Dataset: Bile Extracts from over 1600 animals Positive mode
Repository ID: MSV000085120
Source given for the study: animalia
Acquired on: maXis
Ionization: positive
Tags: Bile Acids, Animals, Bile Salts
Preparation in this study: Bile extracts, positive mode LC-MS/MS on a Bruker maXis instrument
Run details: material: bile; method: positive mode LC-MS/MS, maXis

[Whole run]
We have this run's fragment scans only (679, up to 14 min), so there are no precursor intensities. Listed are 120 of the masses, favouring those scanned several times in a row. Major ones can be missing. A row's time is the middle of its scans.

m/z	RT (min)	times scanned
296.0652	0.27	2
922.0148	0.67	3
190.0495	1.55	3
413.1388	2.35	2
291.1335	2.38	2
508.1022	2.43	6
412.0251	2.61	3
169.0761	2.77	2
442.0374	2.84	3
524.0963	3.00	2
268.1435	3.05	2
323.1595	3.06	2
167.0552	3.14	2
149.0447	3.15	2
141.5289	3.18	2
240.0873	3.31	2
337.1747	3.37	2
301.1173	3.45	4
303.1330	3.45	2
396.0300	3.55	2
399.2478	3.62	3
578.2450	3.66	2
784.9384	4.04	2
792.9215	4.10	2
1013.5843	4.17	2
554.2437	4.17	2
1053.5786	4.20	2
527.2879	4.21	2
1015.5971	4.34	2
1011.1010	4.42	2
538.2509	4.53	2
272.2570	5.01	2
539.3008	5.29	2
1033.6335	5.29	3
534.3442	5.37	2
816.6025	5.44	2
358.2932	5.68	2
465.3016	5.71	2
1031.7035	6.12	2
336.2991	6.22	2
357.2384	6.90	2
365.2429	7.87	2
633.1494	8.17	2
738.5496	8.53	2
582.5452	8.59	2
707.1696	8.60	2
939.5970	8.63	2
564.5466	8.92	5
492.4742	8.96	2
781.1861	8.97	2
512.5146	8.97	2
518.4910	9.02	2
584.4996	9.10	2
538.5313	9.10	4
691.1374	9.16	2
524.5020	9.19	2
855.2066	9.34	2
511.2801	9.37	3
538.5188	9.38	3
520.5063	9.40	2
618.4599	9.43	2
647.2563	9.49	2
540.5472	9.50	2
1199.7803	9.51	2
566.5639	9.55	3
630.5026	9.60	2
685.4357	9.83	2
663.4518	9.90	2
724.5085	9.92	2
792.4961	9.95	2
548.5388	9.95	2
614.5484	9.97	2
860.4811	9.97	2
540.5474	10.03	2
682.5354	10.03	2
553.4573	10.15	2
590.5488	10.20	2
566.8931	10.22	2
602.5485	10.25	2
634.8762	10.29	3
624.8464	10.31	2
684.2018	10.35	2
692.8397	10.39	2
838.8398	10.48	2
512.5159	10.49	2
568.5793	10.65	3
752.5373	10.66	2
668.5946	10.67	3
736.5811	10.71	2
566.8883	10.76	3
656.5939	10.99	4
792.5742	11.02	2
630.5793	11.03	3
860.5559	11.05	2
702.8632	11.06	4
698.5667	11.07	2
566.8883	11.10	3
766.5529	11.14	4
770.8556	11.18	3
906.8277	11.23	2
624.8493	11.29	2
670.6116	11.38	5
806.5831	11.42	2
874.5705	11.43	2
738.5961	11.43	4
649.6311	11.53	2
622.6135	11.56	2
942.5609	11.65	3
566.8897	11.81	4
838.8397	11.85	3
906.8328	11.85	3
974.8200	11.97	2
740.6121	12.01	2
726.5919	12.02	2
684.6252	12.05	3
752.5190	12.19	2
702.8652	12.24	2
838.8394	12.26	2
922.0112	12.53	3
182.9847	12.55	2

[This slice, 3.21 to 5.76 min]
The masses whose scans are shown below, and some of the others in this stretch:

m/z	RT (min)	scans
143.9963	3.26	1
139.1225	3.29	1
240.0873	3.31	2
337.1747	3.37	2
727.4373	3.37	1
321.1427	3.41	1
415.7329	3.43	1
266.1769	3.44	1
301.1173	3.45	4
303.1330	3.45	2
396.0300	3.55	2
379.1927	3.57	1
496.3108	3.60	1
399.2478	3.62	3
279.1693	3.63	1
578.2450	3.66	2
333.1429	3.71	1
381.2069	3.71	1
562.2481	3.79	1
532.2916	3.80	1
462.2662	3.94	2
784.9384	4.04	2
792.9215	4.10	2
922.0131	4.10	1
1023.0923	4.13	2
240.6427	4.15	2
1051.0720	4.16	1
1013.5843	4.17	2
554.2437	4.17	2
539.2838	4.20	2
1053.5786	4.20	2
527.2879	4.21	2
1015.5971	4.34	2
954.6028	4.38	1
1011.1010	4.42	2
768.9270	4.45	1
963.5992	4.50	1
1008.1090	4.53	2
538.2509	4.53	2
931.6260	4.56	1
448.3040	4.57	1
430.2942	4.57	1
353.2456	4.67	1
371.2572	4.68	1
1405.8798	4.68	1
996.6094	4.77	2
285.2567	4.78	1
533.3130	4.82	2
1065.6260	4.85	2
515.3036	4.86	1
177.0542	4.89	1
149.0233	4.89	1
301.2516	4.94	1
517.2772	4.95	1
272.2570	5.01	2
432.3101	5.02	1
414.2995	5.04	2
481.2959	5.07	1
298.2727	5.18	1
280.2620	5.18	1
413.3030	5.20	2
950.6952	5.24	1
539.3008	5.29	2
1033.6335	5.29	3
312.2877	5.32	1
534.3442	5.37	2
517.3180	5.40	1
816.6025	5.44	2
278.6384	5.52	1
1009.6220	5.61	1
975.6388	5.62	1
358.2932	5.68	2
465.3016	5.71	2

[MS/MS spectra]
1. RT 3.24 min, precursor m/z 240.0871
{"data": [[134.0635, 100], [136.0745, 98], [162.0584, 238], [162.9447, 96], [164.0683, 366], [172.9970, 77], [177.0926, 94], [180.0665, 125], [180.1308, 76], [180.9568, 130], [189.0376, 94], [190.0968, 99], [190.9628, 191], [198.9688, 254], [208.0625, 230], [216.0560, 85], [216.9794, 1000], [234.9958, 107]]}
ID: Mass differences fit CH4O to 208.0625, C2H4O2 to 180.0665. No formula scored well. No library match.

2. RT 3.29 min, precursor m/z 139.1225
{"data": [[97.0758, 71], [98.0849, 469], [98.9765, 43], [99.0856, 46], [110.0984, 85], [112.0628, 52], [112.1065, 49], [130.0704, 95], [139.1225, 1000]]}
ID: Likely formula C8H14N2 ([M+H]+, ion C8H15N2+).
Ranked candidates for C8H14N2 [M+H]+: 0.09 3,4,5,7,8,9-hexahydro-2H-pyrrolo[1,2-a][1,3]diazepine, C1CCN2CCCC2=NC1; 0.05 N',N'-bis(prop-2-enyl)ethene-1,2-diamine, C=CCN(C=CN)CC=C; 0.03 1-ethyl-3-prop-2-enyl-2H-imidazole, C=CCN1C=CN(CC)C1; 0.83 something else
Peak formulas, by exact mass: 139.1225 C8H15N2+ precursor; 97.0758 C5H9N2+ loss of C3H6

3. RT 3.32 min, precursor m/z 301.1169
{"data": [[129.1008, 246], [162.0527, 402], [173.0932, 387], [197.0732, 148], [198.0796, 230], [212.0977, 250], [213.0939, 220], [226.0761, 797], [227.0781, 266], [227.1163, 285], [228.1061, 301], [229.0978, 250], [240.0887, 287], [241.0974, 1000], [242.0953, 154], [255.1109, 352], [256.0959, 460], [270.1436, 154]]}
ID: Ion formula probably C16H17N2O4+.
Peak formulas, by exact mass: 256.0959 C15H14NO3+ loss of CH3NO; 255.1109 C15H15N2O2+ loss of CH2O2; 241.0974 C14H13N2O2+ loss of C2H4O2; 229.0978 C13H13N2O2+ loss of C3H4O2; 227.1163 C14H15N2O+ loss of C2H2O3; 162.0527 C9H8NO2+ loss of C7H9NO2

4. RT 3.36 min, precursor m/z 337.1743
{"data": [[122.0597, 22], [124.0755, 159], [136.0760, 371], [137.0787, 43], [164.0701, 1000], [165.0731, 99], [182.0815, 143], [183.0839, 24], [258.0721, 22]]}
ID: Ion formula probably C17H25N2O5+.
Peak formulas, by exact mass: 182.0815 C9H12NO3+ loss of C8H13NO2; 164.0701 C9H10NO2+ loss of C8H15NO3; 136.0760 C8H10NO+; 124.0755 C7H10NO+

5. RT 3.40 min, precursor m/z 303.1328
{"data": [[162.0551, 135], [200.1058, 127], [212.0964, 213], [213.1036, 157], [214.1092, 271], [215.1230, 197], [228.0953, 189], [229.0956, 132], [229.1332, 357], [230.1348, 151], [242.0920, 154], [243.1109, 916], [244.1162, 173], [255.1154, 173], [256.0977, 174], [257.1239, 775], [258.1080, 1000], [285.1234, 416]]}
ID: Ion formula probably C16H19N2O4+.

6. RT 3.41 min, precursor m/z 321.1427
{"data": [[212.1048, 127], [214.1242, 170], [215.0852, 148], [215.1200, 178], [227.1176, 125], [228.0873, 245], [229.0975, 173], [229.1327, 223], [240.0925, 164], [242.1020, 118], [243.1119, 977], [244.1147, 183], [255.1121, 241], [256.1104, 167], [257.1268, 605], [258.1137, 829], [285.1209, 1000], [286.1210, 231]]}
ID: Ion formula probably C16H21N2O5+. Another ion of the same compound would help confirm this.
Peak formulas, by exact mass: 285.1209 C16H17N2O3+ loss of 2 H2O; 258.1137 C15H16NO3+ loss of CH5NO2; 257.1268 C15H17N2O2+ loss of CH2O2 + H2O; 255.1121 C15H15N2O2+; 243.1119 C14H15N2O2+ loss of C2H6O3; 242.1020 C11H16NO5+ loss of C5H5N; 229.1327 C14H17N2O+ loss of C2H4O4; 229.0975 C13H13N2O2+ loss of C3H8O3; 228.0873 C10H14NO5+ loss of C6H7N; 227.1176 C14H15N2O+ loss of C2H6O4; 214.1242 C14H16NO+ loss of C2H5NO4; 212.1048 C14H14NO+ loss of C2H7NO4

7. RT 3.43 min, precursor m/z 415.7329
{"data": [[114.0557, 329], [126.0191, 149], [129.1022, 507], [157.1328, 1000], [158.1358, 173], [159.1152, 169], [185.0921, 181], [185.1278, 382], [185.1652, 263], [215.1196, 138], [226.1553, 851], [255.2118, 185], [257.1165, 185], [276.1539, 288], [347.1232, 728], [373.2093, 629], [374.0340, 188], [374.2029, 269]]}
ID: Low-mass fragments fit 114.0557 C5H8NO2+. No formula scored well. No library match.

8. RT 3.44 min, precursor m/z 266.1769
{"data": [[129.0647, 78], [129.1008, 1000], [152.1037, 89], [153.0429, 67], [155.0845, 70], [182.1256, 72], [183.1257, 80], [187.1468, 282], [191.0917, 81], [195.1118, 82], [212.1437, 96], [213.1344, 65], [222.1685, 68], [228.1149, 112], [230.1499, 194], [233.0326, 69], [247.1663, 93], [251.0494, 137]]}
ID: Ion formula probably C15H24NO3+. A better scan would help confirm this. Much of the strong signal is not assigned to this ion.

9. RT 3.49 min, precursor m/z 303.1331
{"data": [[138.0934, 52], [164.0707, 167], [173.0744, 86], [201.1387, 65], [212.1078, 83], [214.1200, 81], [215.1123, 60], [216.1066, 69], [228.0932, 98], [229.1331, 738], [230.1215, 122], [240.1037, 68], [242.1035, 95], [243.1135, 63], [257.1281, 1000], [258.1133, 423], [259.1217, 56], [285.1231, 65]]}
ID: Composition C16H19N2O4+; not identified further.
Peak formulas, by exact mass: 285.1231 C16H17N2O3+ loss of H2O; 258.1133 C15H16NO3+ loss of CH3NO; 257.1281 C15H17N2O2+ loss of CH2O2; 243.1135 C14H15N2O2+ loss of C2H4O2; 240.1037 C15H14NO2+ loss of CH5NO2; 229.1331 C14H17N2O+ loss of C2H2O3; 214.1200 C14H16NO+ loss of C2H3NO3; 212.1078 C14H14NO+ loss of C2H5NO3; 201.1387 C13H17N2+ loss of C3H2O4; 164.0707 C9H10NO2+ loss of C7H9NO2

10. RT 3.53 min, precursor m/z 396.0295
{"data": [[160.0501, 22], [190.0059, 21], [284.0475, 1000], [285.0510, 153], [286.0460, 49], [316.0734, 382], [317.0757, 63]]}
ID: Likely formula C15H13N3O6S2 ([M+H]+, ion C15H14N3O6S2+).
Peak formulas, by exact mass: 316.0734 C15H14N3O3S+ loss of SO3; 284.0475 C14H10N3O2S+ loss of CH4O4S

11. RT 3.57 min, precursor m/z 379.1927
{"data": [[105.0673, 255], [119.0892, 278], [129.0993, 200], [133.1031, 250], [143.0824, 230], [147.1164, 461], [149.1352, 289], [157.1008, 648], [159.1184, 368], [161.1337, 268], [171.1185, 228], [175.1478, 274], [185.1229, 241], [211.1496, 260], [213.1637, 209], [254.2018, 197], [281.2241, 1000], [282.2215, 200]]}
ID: Likely formula C21H30O4S ([M+H]+, ion C21H31O4S+). Likely class: Steroids and steroid derivatives.
Ranked candidates: 0.07 pregnenolone sulfate, CC(=O)C1CCC2C3CC=C4CC(OS(=O)(=O)O)CCC4(C)C3CCC12C as [M+H-H2O]+; 0.04 CC12CCC3C(CC=C4CC(O)CCC43C)C1CC(SCC(=O)O)C2=O as [M+H]+; 0.89 something else
Peak formulas, by exact mass: 281.2241 C21H29+ loss of H2O4S; 213.1637 C16H21+ loss of C5H10O4S; 175.1478 C13H19+; 171.1185 C10H19S+; 159.1184 C9H19S+; 157.1008 C12H13+; 147.1164 C11H15+; 133.1031 C7H17S+; 119.0892 C6H15S+

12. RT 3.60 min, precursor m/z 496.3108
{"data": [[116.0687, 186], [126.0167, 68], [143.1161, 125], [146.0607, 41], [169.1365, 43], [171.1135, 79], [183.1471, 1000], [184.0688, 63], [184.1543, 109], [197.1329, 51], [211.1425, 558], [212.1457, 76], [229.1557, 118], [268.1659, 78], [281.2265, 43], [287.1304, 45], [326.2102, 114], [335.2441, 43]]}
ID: Likely formula C24H41N5O6 ([M+H]+, ion C24H42N5O6+). Likely class: Polypeptides.
Peak formulas, by exact mass: 281.2265 C21H29+; 211.1425 C11H19N2O2+; 197.1329 C15H17+; 184.1543 C8H18N5+; 171.1135 C8H15N2O2+; 146.0607 C9H8NO+

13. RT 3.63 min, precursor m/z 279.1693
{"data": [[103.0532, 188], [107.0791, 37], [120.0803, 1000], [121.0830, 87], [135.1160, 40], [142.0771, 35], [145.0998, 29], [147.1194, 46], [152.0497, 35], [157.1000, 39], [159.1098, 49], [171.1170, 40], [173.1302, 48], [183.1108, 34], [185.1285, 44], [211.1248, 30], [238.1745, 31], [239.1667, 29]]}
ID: Likely formula C15H22N2O3 ([M+H]+, ion C15H23N2O3+). Likely class: Carboxylic acids and derivatives.
Peak formulas, by exact mass: 185.1285 C9H17N2O2+ loss of C6H6O; 173.1302 C13H17+ loss of C2H6N2O3; 120.0803 C8H10N+ loss of C7H13NO3; 103.0532 C8H7+ loss of C7H16N2O3

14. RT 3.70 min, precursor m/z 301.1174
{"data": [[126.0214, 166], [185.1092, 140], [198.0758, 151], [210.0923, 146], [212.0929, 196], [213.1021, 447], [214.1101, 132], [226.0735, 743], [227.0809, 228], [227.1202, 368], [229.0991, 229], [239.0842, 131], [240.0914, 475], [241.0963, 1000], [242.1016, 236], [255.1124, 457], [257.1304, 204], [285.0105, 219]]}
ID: Likely formula C16H16N2O4 ([M+H]+, ion C16H17N2O4+).
Peak formulas, by exact mass: 257.1304 C15H17N2O2+ loss of CO2; 255.1124 C15H15N2O2+ loss of CH2O2; 241.0963 C14H13N2O2+ loss of C2H4O2; 229.0991 C13H13N2O2+ loss of C3H4O2; 227.0809 C13H11N2O2+ loss of C3H6O2; 213.1021 C13H13N2O+ loss of C3H4O3; 212.0929 C10H14NO4+ loss of C6H3N; 210.0923 C14H12NO+ loss of C2H5NO3; 198.0758 C9H12NO4+ loss of C7H5N

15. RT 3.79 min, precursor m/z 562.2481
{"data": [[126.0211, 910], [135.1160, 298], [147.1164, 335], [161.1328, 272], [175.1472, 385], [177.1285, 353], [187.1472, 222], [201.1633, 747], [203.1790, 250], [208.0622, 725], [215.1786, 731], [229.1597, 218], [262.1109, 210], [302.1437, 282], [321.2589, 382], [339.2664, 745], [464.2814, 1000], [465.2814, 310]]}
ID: Composition C26H44NO8S2+; not identified further. Likely class: Steroids and steroid derivatives.
Peak formulas, by exact mass: 465.2814 C26H41O7+ loss of H3NOS2; 464.2814 C26H42NO4S+ loss of H2O4S; 339.2664 C24H35O+; 302.1437 C14H24NO4S+; 262.1109 C11H20NO4S+; 215.1786 C16H23+; 203.1790 C15H23+; 201.1633 C15H21+; 187.1472 C14H19+; 175.1472 C13H19+; 161.1328 C12H17+; 147.1164 C11H15+; 135.1160 C10H15+; 126.0211 C2H8NO3S+

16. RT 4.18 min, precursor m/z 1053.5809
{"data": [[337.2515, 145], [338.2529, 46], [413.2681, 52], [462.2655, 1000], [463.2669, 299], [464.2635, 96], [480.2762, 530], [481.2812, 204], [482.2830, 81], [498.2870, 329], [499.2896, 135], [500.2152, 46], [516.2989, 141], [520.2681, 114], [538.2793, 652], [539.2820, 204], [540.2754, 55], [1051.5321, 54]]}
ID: Composition C52H90N2NaO14S2+; not identified further. Likely class: Steroids and steroid derivatives.

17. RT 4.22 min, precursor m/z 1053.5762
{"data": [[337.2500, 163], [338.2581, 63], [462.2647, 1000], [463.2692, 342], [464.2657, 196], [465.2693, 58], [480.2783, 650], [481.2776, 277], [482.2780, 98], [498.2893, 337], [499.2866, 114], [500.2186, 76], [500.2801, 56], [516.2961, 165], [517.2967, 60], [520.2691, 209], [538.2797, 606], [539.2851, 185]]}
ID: Composition C52H90N2NaO14S2+; not identified further. Likely class: Steroids and steroid derivatives.

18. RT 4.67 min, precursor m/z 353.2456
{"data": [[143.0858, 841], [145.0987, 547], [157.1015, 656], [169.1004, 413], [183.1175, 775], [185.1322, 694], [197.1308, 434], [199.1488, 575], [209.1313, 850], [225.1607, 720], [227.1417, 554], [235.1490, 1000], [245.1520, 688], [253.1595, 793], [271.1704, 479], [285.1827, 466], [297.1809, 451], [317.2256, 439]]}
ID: Composition C24H33O2+; not identified further. Likely class: Steroids and steroid derivatives.
Peak formulas, by exact mass: 317.2256 C24H29+ loss of 2 H2O; 297.1809 C20H25O2+ loss of C4H8; 285.1827 C19H25O2+ loss of C5H8; 271.1704 C18H23O2+ loss of C6H10; 253.1595 C18H21O+ loss of C6H12O; 245.1520 C16H21O2+ loss of C8H12; 235.1490 C18H19+ loss of C6H14O2; 227.1417 C16H19O+ loss of C8H14O; 225.1607 C17H21+ loss of C7H12O2; 209.1313 C16H17+ loss of C8H16O2; 199.1488 C15H19+ loss of C9H14O2; 197.1308 C15H17+ loss of C9H16O2; 185.1322 C14H17+ loss of C10H16O2; 183.1175 C14H15+ loss of C10H18O2; 169.1004 C13H13+ loss of C11H20O2; 157.1015 C12H13+ loss of C12H20O2; 143.0858 C11H11+

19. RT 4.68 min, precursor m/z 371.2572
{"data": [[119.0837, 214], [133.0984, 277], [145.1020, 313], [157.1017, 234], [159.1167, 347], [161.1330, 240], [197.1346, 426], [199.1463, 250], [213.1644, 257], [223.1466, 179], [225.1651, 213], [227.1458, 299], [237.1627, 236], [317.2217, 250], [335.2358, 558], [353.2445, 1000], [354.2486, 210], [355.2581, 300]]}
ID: Composition C24H35O3+; not identified further. Likely class: Steroids and steroid derivatives.
Ranked candidates for C24H38O5 [M+H-2H2O]+: 0.06 CC(CCC(=O)O)C1CCC2C3C(=O)C(O)C4CC(O)CCC4(C)C3CCC12C; 0.05 7-Ketodeoxycholic acid, CC(CCC(=O)O)C1CCC2C3C(=O)CC4CC(O)CCC4(C)C3CC(O)C12C; 0.89 something else
Peak formulas, by exact mass: 353.2445 C24H33O2+ loss of H2O; 335.2358 C24H31O+ loss of 2 H2O; 317.2217 C24H29+ loss of 3 H2O; 237.1627 C18H21+ loss of C6H14O3; 225.1651 C17H21+ loss of C7H14O3; 223.1466 C17H19+ loss of C7H16O3; 213.1644 C16H21+ loss of C8H14O3; 199.1463 C15H19+ loss of C9H16O3; 161.1330 C12H17+; 159.1167 C12H15+; 157.1017 C12H13+; 145.1020 C11H13+; 119.0837 C9H11+

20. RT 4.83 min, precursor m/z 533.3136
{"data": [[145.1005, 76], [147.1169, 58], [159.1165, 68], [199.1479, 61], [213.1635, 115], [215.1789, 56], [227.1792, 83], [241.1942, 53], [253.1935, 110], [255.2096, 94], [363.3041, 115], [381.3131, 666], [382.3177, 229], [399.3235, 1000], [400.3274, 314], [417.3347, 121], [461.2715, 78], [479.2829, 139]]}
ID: Level 2: C27H48O8S | [M+H]+ | CC(CCCC(C)(O)COS(=O)(=O)O)C1CCC2C3C(O)CC4CC(O)CCC4(C)C3CC(O)C12C. (Steroids and steroid derivatives).
Peak formulas, by exact mass: 479.2829 C27H43O5S+ loss of 3 H2O; 461.2715 C27H41O4S+; 417.3347 C24H49O3S+ loss of C3O5; 399.3235 C24H47O2S+ loss of C3H2O6; 381.3131 C24H45OS+ loss of C3H4O7; 363.3041 C24H43S+ loss of C3H6O8; 255.2096 C19H27+; 253.1935 C19H25+; 241.1942 C18H25+; 227.1792 C17H23+; 215.1789 C16H23+; 213.1635 C16H21+; 199.1479 C15H19+; 159.1165 C12H15+; 147.1169 C11H15+; 145.1005 C11H13+

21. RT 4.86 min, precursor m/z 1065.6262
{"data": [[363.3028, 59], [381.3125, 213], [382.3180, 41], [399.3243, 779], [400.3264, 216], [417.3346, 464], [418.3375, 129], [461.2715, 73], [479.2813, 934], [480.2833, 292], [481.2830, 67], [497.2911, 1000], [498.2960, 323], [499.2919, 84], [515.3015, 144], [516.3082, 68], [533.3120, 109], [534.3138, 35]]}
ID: Comes out with scan 20, and together they fit one molecule, C27H48O8S, as [M+H]+ there and [2M+H]+ here. That would make the ion C54H97O16S2+.
Ranked candidates for C27H48O8S [2M+H]+: 0.24 5b-Cyprinol sulfate, CC(CCCC(CO)COS(=O)(=O)O)C1CCC2C3C(O)CC4CC(O)CCC4(C)C3CC(O)C12C; 0.07 CC(CCCC(CO)COS(=O)(=O)O)C1CCC2C3C(O)CC4CC(O)CCC4(C)C3C(O)CC12C; 0.03 CC(CCCC(C)(O)COS(=O)(=O)O)C1CCC2C3C(O)CC4CC(O)CCC4(C)C3CC(O)C12C; 0.66 something else
Peak formulas, by exact mass: 381.3125 C27H41O+

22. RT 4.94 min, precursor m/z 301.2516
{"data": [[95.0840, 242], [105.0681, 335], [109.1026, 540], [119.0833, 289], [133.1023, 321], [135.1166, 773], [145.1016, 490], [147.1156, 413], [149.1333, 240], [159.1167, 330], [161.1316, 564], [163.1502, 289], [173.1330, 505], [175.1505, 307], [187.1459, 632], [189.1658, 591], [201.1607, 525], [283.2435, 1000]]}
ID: Composition C21H33O+; not identified further. Likely class: Steroids and steroid derivatives.
Peak formulas, by exact mass: 283.2435 C21H31+ loss of H2O; 187.1459 C14H19+ loss of C7H14O; 173.1330 C13H17+ loss of C8H16O; 161.1316 C12H17+ loss of C9H16O; 159.1167 C12H15+ loss of C9H18O; 149.1333 C11H17+ loss of C10H16O; 147.1156 C11H15+ loss of C10H18O; 145.1016 C11H13+ loss of C10H20O; 135.1166 C10H15+ loss of C11H18O; 133.1023 C10H13+ loss of C11H20O; 119.0833 C9H11+ loss of C12H22O; 109.1026 C8H13+ loss of C13H20O; 105.0681 C8H9+ loss of C13H24O; 95.0840 C7H11+

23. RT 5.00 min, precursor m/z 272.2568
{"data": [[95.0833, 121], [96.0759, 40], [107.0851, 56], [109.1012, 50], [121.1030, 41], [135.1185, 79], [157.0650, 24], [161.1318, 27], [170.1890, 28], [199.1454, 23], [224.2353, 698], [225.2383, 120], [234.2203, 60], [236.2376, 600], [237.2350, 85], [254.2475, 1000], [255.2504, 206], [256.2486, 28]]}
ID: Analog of SPB 18:1;O2; mass difference -28.0313, -C2H4. 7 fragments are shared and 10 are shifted. Ion C16H34NO2+, neutral C16H33NO2. Suggests C2H4 fewer (chain two carbons shorter). Treat the relationship as a lead only.
Peak formulas, by exact mass: 254.2475 C16H32NO+ loss of H2O; 236.2376 C16H30N+ loss of 2 H2O; 224.2353 C15H30N+ loss of CH4O2; 170.1890 C11H24N+ loss of C5H10O2; 109.1012 C8H13+; 107.0851 C8H11+; 95.0833 C7H11+

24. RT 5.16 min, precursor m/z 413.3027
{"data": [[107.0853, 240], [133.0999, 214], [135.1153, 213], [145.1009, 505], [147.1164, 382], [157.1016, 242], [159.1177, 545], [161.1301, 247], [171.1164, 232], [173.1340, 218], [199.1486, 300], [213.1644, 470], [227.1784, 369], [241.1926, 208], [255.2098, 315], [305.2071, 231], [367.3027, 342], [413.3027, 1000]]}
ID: Level 3: related to the [M+H-2H2O]+ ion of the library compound, CC(C=CC(=O)O)C1CCC2C3CCC4CC(O)CCC4(C)C3CC(O)C12C, with +C3H6O (+58.0419 Da). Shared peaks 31, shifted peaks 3. That gives C27H41O3+. The formula is firmer than the structure.
Peak formulas, by exact mass: 413.3027 C27H41O3+ precursor; 255.2098 C19H27+ loss of C8H14O3; 241.1926 C18H25+ loss of C9H16O3; 227.1784 C17H23+ loss of C10H18O3; 213.1644 C16H21+; 199.1486 C15H19+; 173.1340 C13H17+; 171.1164 C13H15+; 161.1301 C12H17+; 159.1177 C12H15+; 157.1016 C12H13+; 147.1164 C11H15+; 145.1009 C11H13+; 135.1153 C10H15+; 133.0999 C10H13+; 107.0853 C8H11+

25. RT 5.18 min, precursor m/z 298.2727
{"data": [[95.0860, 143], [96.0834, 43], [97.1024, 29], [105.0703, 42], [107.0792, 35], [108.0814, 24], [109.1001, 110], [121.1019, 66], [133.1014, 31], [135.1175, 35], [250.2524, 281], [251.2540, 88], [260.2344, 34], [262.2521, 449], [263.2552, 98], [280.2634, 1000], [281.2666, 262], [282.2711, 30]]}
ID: A weak lead: SPB 18:2;O2, C18H35NO2, [M+H]+.
Peak formulas, by exact mass: 280.2634 C18H34NO+ loss of H2O; 262.2521 C18H32N+ loss of 2 H2O; 250.2524 C17H32N+ loss of CH4O2; 121.1019 C9H13+; 109.1001 C8H13+ loss of C10H23NO2; 105.0703 C8H9+; 95.0860 C7H11+

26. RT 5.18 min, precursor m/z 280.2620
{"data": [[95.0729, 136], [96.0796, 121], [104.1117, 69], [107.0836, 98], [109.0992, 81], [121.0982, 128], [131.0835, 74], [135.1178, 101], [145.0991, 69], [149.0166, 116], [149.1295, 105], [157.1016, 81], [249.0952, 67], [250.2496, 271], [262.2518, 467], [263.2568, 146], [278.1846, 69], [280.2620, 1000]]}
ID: Comes out with scan 25, and together they fit one molecule, C18H35NO2, as [M+H]+ there and [M+H-H2O]+ here. The ion is then C18H34NO+.

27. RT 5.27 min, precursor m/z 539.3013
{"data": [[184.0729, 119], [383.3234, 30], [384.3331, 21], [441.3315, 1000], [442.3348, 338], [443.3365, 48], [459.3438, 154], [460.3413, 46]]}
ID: Likely formula C27H48O7S ([M+Na]+, ion C27H48NaO7S+). Likely class: Steroids and steroid derivatives.
Peak formulas, by exact mass: 459.3438 C27H48NaO4+ loss of SO3; 441.3315 C27H46NaO3+ loss of H2O4S

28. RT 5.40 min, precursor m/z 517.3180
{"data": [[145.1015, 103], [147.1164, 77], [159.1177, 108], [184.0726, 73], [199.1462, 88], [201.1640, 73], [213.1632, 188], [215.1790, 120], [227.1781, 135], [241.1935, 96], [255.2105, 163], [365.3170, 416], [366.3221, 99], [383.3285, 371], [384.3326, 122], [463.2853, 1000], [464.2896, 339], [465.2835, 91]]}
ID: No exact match. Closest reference: 5beta-Cholestane-3alpha,7alpha,12alpha,26-tetrol, CC(CO)CCCC(C)C1CCC2C3C(O)CC4CC(O)CCC4(C)C3CC(O)C12C ([M+H]+ 437.3625), shifted by +79.9568 (+O3S). (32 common, 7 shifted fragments) Likely C27H48O7S, observed as [M+H]+. The scaffold is a hypothesis.
Peak formulas, by exact mass: 463.2853 C27H43O4S+ loss of 3 H2O; 383.3285 C24H47OS+ loss of C3H2O6; 241.1935 C18H25+; 227.1781 C17H23+; 215.1790 C16H23+; 213.1632 C16H21+; 201.1640 C15H21+; 199.1462 C15H19+; 159.1177 C12H15+; 147.1164 C11H15+; 145.1015 C11H13+

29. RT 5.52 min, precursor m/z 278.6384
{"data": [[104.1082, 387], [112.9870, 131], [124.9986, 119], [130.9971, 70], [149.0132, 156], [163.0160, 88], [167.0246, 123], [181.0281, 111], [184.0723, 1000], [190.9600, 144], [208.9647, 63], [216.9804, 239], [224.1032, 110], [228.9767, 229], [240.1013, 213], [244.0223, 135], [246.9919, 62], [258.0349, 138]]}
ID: No formula scored well. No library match.

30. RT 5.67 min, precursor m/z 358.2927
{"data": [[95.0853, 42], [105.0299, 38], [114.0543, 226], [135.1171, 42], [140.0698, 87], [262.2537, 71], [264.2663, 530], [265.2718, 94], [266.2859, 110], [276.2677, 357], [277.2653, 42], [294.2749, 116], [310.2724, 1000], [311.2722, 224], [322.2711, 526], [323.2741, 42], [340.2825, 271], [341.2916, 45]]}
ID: Composition C20H40NO4+; not identified further.
Peak formulas, by exact mass: 340.2825 C20H38NO3+ loss of H2O; 322.2711 C20H36NO2+ loss of 2 H2O; 310.2724 C19H36NO2+ loss of CH4O2; 294.2749 C19H36NO+ loss of CH2O2 + H2O; 276.2677 C19H34N+; 266.2859 C18H36N+ loss of C2H4O4; 264.2663 C18H34N+ loss of C2H6O4; 262.2537 C18H32N+; 140.0698 C7H10NO2+; 135.1171 C10H15+; 114.0543 C5H8NO2+; 95.0853 C7H11+

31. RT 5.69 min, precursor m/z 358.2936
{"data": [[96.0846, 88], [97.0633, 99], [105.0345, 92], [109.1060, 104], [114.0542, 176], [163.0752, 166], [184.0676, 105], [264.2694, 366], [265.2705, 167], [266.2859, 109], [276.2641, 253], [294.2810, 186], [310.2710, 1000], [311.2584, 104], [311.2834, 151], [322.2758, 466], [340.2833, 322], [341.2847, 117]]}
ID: Composition C20H40NO4+; not identified further.
Peak formulas, by exact mass: 340.2833 C20H38NO3+ loss of H2O; 322.2758 C20H36NO2+ loss of 2 H2O; 311.2584 C19H35O3+ loss of CH5NO; 310.2710 C19H36NO2+ loss of CH4O2; 294.2810 C19H36NO+ loss of CH2O2 + H2O; 266.2859 C18H36N+ loss of C2H4O4; 264.2694 C18H34N+ loss of C2H6O4; 163.0752 C10H11O2+; 114.0542 C5H8NO2+; 105.0345 C7H5O+; 97.0633 C6H9O+

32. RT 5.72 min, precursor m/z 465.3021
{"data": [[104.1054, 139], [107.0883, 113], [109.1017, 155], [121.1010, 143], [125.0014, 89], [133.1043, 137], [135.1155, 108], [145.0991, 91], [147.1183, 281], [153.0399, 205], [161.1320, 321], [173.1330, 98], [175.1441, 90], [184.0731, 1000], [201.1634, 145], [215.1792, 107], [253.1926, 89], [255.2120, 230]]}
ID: Low-mass fragments fit 109.1017 C8H13+, 104.1054 C5H14NO+. No formula scored well. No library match.

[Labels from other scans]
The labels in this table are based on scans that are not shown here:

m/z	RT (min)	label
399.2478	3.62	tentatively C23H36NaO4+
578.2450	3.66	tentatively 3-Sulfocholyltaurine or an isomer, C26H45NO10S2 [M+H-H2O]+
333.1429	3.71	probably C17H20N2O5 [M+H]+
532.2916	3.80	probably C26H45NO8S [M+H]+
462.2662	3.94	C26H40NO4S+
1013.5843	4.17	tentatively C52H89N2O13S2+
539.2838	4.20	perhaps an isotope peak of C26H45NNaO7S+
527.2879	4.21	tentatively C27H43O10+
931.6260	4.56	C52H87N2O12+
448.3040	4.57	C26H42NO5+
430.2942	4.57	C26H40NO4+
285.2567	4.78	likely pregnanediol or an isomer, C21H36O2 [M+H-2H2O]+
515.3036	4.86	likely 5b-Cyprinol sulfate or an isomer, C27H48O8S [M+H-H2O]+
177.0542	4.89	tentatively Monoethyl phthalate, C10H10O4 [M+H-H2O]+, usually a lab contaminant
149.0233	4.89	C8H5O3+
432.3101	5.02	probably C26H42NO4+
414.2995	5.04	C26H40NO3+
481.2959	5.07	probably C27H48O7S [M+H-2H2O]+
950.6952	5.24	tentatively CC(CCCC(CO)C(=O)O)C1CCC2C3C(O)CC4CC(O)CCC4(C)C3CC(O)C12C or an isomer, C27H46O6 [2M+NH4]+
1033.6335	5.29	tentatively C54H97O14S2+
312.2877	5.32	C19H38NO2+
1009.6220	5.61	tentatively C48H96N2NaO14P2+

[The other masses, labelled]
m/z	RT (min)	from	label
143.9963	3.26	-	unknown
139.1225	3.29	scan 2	probably C8H14N2 [M+H]+
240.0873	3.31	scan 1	unknown
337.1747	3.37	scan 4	tentatively C17H25N2O5+
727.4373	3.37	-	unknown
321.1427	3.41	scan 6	tentatively C16H21N2O5+
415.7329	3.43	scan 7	unknown
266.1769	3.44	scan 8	tentatively C15H24NO3+ (the spectrum may be mixed)
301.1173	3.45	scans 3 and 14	probably C16H16N2O4 [M+H]+
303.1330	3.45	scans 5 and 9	tentatively C16H19N2O4+
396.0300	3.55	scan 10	probably C15H13N3O6S2 [M+H]+
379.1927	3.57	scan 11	probably C21H30O4S [M+H]+
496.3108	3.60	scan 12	probably C24H41N5O6 [M+H]+
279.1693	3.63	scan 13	probably C15H22N2O3 [M+H]+
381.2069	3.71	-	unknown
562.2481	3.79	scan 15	C26H44NO8S2+
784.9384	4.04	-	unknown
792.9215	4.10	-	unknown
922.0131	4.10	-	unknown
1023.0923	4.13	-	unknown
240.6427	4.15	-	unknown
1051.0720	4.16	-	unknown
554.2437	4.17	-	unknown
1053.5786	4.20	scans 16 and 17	C52H90N2NaO14S2+
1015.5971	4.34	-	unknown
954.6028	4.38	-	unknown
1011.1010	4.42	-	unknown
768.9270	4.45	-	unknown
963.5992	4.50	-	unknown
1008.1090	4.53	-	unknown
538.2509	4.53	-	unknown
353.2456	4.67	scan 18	C24H33O2+
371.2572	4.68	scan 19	C24H35O3+
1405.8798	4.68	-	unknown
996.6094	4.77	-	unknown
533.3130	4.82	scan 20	putatively CC(CCCC(C)(O)COS(=O)(=O)O)C1CCC2C3C(O)CC4CC(O)CCC4(C)C3CC(O)C12C, C27H48O8S [M+H]+
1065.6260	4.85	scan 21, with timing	probably [2M+H]+ of the molecule that gives 533.3130 (C27H48O8S)
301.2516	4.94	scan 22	C21H33O+
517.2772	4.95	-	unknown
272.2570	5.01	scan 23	C16H34NO2+
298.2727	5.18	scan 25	tentatively SPB 18:2;O2, C18H35NO2 [M+H]+
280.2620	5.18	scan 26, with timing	probably [M+H-H2O]+ of the molecule that gives 298.2727 (tentatively SPB 18:2;O2)
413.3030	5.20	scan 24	C27H41O3+
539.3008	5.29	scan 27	probably C27H48O7S [M+Na]+
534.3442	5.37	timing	probably [M+NH4]+ of the molecule that gives 517.3180 (C27H48O7S)
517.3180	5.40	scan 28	probably C27H48O7S [M+H]+
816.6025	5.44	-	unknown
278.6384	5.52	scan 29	unknown
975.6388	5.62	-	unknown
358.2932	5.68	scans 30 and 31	C20H40NO4+
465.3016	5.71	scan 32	unknown

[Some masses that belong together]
- At 4.82 min, 2 masses probably come from one molecule, putatively CC(CCCC(C)(O)COS(=O)(=O)O)C1CCC2C3C(O)CC4CC(O)CCC4(C)C3CC(O)C12C (C27H48O8S): 533.3130 [M+H]+ and 1065.6260 [2M+H]+.
- At 5.18 min, 2 masses probably come from one molecule, tentatively SPB 18:2;O2 (C18H35NO2): 298.2727 [M+H]+ and 280.2620 [M+H-H2O]+.
- At 5.40 min, 2 masses probably come from one molecule, C27H48O7S: 517.3180 [M+H]+ and 534.3442 [M+NH4]+.